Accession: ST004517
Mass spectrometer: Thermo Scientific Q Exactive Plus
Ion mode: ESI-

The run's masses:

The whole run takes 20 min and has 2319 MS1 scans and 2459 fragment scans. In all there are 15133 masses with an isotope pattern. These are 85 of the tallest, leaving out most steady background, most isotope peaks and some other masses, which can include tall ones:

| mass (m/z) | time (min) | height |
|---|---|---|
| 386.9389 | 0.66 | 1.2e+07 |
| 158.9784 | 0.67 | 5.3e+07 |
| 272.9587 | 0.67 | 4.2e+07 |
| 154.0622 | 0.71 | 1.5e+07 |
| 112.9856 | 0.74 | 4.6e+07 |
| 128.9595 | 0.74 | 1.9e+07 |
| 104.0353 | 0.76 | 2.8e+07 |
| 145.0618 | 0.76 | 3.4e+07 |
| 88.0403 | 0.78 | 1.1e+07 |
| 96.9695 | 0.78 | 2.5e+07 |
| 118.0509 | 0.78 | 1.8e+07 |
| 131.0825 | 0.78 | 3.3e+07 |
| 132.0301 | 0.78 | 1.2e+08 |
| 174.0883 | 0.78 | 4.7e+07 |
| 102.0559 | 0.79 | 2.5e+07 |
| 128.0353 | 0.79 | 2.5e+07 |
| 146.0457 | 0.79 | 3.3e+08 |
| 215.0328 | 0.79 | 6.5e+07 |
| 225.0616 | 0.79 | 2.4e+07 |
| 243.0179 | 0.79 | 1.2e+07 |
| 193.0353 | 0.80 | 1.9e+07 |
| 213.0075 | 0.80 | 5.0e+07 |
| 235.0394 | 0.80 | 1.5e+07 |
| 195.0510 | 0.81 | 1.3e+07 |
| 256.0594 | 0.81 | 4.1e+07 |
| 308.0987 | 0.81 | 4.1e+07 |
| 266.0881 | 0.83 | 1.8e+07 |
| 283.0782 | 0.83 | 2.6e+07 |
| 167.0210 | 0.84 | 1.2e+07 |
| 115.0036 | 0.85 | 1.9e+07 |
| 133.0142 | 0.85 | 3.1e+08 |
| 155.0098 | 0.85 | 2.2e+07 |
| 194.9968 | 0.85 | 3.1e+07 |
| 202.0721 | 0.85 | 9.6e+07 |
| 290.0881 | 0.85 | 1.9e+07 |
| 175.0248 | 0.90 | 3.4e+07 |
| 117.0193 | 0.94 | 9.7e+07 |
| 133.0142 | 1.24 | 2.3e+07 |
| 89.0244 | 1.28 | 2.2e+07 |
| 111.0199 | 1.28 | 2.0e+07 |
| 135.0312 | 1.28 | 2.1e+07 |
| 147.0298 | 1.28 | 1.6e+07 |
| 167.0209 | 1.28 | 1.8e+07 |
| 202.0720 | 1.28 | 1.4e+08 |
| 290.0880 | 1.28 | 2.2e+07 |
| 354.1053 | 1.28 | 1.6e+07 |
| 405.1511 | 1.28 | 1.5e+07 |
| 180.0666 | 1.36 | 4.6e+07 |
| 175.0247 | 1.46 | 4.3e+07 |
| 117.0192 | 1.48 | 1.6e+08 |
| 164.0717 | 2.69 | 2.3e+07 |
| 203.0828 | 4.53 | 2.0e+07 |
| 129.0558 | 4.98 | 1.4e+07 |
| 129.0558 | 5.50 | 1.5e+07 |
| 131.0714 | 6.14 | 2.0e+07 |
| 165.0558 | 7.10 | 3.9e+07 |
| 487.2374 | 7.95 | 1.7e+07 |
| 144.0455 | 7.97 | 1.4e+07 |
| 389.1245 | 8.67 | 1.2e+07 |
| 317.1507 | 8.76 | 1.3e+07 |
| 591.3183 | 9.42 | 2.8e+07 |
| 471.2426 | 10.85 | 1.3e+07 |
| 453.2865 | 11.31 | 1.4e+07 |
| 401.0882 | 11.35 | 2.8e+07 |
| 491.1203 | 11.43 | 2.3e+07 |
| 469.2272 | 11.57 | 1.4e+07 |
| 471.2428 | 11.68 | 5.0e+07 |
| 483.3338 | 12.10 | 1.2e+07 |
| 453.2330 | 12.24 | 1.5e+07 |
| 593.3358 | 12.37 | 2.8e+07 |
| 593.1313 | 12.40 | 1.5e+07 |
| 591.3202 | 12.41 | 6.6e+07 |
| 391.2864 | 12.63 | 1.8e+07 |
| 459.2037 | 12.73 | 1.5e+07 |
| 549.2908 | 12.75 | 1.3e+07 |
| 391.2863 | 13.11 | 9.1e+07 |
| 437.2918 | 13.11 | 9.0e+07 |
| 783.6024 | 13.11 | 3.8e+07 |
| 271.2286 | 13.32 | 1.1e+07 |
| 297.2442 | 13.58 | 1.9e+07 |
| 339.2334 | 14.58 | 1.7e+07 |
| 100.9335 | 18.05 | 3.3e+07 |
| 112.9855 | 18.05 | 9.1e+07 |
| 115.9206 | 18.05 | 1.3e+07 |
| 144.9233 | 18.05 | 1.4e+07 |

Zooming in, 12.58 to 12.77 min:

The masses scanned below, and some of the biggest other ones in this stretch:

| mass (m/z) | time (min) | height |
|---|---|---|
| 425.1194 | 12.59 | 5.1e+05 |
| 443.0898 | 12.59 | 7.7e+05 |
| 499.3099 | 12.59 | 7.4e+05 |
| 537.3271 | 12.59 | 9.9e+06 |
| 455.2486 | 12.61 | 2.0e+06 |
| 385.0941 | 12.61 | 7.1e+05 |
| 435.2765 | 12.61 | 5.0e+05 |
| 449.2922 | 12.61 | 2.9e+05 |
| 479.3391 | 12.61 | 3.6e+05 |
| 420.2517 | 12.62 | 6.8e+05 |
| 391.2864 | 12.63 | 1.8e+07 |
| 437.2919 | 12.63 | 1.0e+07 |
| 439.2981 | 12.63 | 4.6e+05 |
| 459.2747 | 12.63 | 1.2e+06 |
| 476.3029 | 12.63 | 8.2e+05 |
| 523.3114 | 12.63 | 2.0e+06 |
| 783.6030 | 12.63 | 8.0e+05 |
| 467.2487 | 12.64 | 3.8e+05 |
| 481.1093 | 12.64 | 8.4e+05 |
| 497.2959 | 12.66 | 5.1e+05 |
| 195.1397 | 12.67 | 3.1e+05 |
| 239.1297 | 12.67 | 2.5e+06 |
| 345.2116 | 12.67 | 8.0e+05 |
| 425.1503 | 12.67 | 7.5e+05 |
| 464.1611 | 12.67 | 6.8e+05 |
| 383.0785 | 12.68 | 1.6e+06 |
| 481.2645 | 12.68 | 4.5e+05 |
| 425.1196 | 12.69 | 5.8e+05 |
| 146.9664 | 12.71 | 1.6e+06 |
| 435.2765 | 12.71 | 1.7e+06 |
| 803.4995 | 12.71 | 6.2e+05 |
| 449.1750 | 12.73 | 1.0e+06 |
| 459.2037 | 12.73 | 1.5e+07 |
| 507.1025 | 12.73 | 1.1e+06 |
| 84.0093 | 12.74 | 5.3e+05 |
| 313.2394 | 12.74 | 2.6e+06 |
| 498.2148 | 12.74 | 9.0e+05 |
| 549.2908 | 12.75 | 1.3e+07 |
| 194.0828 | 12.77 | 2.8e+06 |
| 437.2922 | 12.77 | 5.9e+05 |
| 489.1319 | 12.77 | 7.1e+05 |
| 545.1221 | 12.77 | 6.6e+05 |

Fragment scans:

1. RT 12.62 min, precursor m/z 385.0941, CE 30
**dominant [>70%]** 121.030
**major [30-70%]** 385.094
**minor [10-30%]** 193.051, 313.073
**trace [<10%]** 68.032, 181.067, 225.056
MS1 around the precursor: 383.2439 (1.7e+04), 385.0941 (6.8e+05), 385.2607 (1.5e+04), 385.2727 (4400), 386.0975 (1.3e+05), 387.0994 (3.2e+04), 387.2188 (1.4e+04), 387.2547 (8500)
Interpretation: C20H17O8-; most likely C20H18O8 as [M-H]-. No structure assigned. (p = 0.89).
Annotated peaks: 385.094: C20H17O8- precursor; 313.073: C17H13O6- (C3H4O2 lost); 225.056: C14H9O3- (C6H8O5 lost); 193.051: C10H9O4- (C10H8O4 lost); 181.067: C13H9O-; 121.030: C7H5O2-

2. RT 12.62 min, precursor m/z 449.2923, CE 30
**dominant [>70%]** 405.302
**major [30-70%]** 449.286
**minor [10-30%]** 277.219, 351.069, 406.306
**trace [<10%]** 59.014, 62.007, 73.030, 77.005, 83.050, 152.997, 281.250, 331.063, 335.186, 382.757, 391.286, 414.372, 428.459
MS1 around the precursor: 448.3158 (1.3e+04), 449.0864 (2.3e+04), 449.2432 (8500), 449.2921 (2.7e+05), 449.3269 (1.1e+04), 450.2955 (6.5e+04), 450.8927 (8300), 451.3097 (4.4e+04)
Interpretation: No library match. Candidate ion formulas, none certain: C26H41O6-, score 0.42. Losses from the precursor: CO2 to 405.302.

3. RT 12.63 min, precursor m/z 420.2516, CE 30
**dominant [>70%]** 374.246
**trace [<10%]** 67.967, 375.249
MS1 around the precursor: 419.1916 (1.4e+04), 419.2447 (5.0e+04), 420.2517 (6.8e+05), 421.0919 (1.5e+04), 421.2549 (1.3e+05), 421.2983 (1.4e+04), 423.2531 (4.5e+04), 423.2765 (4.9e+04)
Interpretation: Ion formula C22H34N3O5-; adduct and structure open. A better scan would help confirm this. (p = 0.96).
Annotated peaks: 374.246: C21H32N3O3- (CH2O2 lost)

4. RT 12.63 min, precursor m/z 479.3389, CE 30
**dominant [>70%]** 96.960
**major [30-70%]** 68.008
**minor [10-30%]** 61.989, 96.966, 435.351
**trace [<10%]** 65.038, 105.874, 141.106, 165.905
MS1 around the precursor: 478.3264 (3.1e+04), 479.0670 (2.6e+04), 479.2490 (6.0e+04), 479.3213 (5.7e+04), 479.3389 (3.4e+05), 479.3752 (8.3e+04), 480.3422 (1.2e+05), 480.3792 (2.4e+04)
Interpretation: Best ion formula, uncertain: C28H47O6-. A better scan would help confirm this.

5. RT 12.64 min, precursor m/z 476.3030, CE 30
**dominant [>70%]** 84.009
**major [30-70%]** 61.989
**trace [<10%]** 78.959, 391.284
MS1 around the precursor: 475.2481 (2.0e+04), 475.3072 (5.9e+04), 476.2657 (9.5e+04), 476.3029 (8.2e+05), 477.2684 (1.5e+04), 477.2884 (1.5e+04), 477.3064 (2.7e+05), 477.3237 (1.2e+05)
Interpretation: Best ion formula, uncertain: C27H42NO6-. This ion alone may not settle the call. (p = 0.68).
Annotated peaks: 391.284: C24H39O4- (C3H3NO2 lost); 84.009: C3H2NO2-

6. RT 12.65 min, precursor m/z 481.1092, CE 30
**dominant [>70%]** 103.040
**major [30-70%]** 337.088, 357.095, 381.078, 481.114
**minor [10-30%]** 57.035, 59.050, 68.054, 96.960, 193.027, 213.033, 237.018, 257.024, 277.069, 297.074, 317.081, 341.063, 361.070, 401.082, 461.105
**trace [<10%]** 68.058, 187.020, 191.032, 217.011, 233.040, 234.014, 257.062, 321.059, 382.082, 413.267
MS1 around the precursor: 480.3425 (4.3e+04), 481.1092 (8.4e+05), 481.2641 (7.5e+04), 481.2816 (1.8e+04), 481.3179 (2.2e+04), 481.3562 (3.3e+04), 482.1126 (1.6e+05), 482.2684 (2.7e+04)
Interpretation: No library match. No confident formula.

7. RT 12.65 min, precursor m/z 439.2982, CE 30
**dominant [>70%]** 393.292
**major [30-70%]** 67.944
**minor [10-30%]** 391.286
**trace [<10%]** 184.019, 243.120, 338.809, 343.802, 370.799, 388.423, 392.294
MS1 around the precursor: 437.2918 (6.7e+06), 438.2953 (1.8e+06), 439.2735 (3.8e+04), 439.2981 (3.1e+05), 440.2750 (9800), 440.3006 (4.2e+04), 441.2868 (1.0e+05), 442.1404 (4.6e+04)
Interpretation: Best ion formula, uncertain: C25H41O6-. What was isolated is the M+2 isotope of that ion.

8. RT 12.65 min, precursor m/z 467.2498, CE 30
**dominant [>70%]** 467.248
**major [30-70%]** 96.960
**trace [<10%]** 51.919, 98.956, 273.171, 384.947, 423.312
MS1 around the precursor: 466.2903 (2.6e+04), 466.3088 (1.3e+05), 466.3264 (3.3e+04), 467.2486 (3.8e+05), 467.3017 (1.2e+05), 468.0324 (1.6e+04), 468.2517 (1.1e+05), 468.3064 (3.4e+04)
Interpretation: C25H39O6S-; most likely C25H40O6S as [M-H]-. No structure assigned. (p = 0.80).
Chance of each structure for C25H40O6S [M-H]-: halisulfate 9, CC1CCC2C(=CCCC2(C)C)C1(C)CCC(CCCC1=CC(=O)OC1)COS(=O)(=O)O: 21%; CC1CCC2C(=CCCC2(C)C)C1(C)CCC(CCCC1=CCOC1=O)COS(=O)(=O)O: 4%; other: 75%
Annotated peaks: 467.248: C25H39O6S- precursor; 273.171: C14H25O5- (C11H14OS lost); 96.960: HO4S-

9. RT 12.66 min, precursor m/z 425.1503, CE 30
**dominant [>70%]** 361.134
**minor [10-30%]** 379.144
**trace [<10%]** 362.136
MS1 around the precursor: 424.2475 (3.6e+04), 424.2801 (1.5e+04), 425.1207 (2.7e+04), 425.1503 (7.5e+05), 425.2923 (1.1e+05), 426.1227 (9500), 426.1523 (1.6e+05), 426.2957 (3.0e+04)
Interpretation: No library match. No confident formula. Losses from the precursor: CH2O2 to 379.144, CH2O2 + H2O to 361.134.

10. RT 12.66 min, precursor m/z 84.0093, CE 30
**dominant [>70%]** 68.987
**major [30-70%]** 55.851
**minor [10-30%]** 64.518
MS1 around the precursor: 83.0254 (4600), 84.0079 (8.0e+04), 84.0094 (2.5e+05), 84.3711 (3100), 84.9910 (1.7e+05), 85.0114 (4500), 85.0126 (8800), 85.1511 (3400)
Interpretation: Ion formula C3H2NO2-; adduct and structure open. A better scan would help confirm this. Much of the strong signal is not assigned to this ion.

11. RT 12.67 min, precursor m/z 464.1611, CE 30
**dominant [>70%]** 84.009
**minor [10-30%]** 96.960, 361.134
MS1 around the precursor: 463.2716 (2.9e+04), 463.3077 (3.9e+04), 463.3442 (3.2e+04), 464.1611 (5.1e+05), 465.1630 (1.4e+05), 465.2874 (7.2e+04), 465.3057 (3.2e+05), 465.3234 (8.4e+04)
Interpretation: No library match. No confident formula.

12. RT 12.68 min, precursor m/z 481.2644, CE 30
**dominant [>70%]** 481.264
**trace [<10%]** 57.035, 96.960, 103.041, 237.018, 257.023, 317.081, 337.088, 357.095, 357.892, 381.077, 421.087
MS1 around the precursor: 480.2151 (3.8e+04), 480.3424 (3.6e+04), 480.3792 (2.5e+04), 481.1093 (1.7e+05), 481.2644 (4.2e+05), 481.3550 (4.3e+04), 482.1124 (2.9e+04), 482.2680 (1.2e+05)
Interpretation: Best ion formula, uncertain: C26H41O6S-. (p = 0.81).
Annotated peaks: 481.264: C26H41O6S- precursor; 103.041: C4H7O3-; 96.960: HO4S-; 57.035: C3H5O-

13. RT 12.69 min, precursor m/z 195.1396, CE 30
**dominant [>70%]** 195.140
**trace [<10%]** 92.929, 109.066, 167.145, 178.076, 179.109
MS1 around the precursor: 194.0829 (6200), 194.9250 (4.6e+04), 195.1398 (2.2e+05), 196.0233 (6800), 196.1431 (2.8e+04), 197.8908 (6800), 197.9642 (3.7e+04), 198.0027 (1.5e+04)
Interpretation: Ion formula C12H19O2-; adduct and structure open. A better scan would help confirm this.

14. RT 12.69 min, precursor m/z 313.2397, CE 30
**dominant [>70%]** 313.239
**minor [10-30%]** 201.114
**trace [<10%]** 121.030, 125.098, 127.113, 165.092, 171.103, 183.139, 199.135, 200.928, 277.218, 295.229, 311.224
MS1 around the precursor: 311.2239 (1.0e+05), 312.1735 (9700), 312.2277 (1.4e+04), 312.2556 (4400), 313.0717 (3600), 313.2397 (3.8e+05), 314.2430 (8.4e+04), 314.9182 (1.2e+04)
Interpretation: Probably FA 18:1;O2, C18H34O4, as [M-H]-.

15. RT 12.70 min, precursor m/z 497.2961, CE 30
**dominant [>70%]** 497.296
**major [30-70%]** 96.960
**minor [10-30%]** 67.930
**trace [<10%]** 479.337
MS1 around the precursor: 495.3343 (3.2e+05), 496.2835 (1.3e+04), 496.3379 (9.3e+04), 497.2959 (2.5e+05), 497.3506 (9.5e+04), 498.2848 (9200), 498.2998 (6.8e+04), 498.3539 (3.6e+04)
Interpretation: Best ion formula, uncertain: C27H45O6S-. A better scan would help confirm this. (p = 0.74).
Chance of each structure for C27H46O6S [M-H]-: CC(C)CCCC(CO)C1CCC2C3CC=C4C(O)C(OS(=O)(=O)O)CCC4(C)C3CCC12C: 5%; CC(C)C(CCC(C)C1CCC2C3C(O)CC4CC(=O)CCC4(C)C3CCC12C)OS(=O)(=O)O (in silico): 4%; CC(C)CCCC(COS(=O)(=O)O)C1CCC2C3CC=C4C(O)C(O)CCC4(C)C3CCC12C: 3%; other: 88%
Annotated peaks: 497.296: C27H45O6S- precursor; 96.960: HO4S-

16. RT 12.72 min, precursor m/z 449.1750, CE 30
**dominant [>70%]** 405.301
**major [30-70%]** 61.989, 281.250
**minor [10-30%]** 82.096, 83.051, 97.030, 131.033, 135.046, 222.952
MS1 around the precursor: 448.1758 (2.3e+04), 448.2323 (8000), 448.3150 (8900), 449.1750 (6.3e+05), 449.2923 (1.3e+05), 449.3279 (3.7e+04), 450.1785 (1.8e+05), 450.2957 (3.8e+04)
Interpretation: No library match. No confident formula.

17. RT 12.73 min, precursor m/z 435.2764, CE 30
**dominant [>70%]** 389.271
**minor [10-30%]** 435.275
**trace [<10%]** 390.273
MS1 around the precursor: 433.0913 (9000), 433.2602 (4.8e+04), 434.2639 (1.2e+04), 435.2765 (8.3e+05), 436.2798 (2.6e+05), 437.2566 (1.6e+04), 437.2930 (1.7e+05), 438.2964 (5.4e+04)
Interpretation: Ion formula C25H39O6-; adduct and structure open. A better scan would help confirm this. (p = 0.94).
Annotated peaks: 435.275: C25H39O6- precursor; 389.271: C24H37O4- (CH2O2 lost)

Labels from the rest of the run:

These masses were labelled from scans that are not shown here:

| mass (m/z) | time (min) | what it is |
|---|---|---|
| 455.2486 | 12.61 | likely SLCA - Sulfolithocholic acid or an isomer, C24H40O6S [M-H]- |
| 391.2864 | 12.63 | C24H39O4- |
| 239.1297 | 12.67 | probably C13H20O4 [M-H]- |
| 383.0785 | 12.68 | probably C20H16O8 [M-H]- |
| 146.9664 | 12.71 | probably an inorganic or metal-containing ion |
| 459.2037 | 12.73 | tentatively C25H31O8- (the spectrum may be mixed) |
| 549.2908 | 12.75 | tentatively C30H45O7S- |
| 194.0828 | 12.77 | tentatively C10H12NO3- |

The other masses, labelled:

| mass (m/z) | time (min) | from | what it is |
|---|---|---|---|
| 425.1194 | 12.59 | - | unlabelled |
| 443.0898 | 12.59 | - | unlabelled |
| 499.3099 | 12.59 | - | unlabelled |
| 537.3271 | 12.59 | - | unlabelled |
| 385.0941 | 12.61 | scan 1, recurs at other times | probably C20H18O8 [M-H]- (perhaps background, or a peak's tail) |
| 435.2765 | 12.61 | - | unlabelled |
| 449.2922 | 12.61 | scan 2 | unlabelled |
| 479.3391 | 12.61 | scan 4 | tentatively C28H47O6- |
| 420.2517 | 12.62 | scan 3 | probably C22H34N3O5- |
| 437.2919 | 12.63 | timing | probably [M+HCOO]- of the molecule that gives 391.2864 (C24H40O4) |
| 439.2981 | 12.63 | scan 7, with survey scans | probably an isotope peak of 437.2919 |
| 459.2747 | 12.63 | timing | probably [M-H+HCOONa]- of the molecule that gives 391.2864 (C24H40O4) |
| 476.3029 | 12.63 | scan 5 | tentatively C27H42NO6- |
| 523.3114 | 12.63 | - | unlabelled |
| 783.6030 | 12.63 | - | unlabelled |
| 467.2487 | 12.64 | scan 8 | probably C25H40O6S [M-H]- |
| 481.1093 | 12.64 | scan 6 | unlabelled |
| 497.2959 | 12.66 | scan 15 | tentatively C27H45O6S- |
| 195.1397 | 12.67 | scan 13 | probably C12H19O2- |
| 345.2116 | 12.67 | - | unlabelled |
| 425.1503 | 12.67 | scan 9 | unlabelled |
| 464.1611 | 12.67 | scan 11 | unlabelled |
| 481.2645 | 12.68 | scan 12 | tentatively C26H41O6S- |
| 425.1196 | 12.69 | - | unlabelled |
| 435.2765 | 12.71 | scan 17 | probably C25H39O6- |
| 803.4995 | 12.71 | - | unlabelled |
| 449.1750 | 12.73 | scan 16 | unlabelled |
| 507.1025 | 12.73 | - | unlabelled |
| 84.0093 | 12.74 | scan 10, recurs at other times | probably C3H2NO2- (the spectrum may be mixed) (perhaps background, or a peak's tail) |
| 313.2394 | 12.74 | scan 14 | likely FA 18:1;O2, C18H34O4 [M-H]- |
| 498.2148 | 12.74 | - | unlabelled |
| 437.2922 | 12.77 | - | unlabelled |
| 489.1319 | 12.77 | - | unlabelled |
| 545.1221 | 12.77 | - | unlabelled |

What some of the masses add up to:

- At 12.63 min, 3 masses probably come from one molecule, C24H40O4: 391.2864 [M-H]-, 437.2919 [M+HCOO]- and 459.2747 [M-H+HCOONa]-.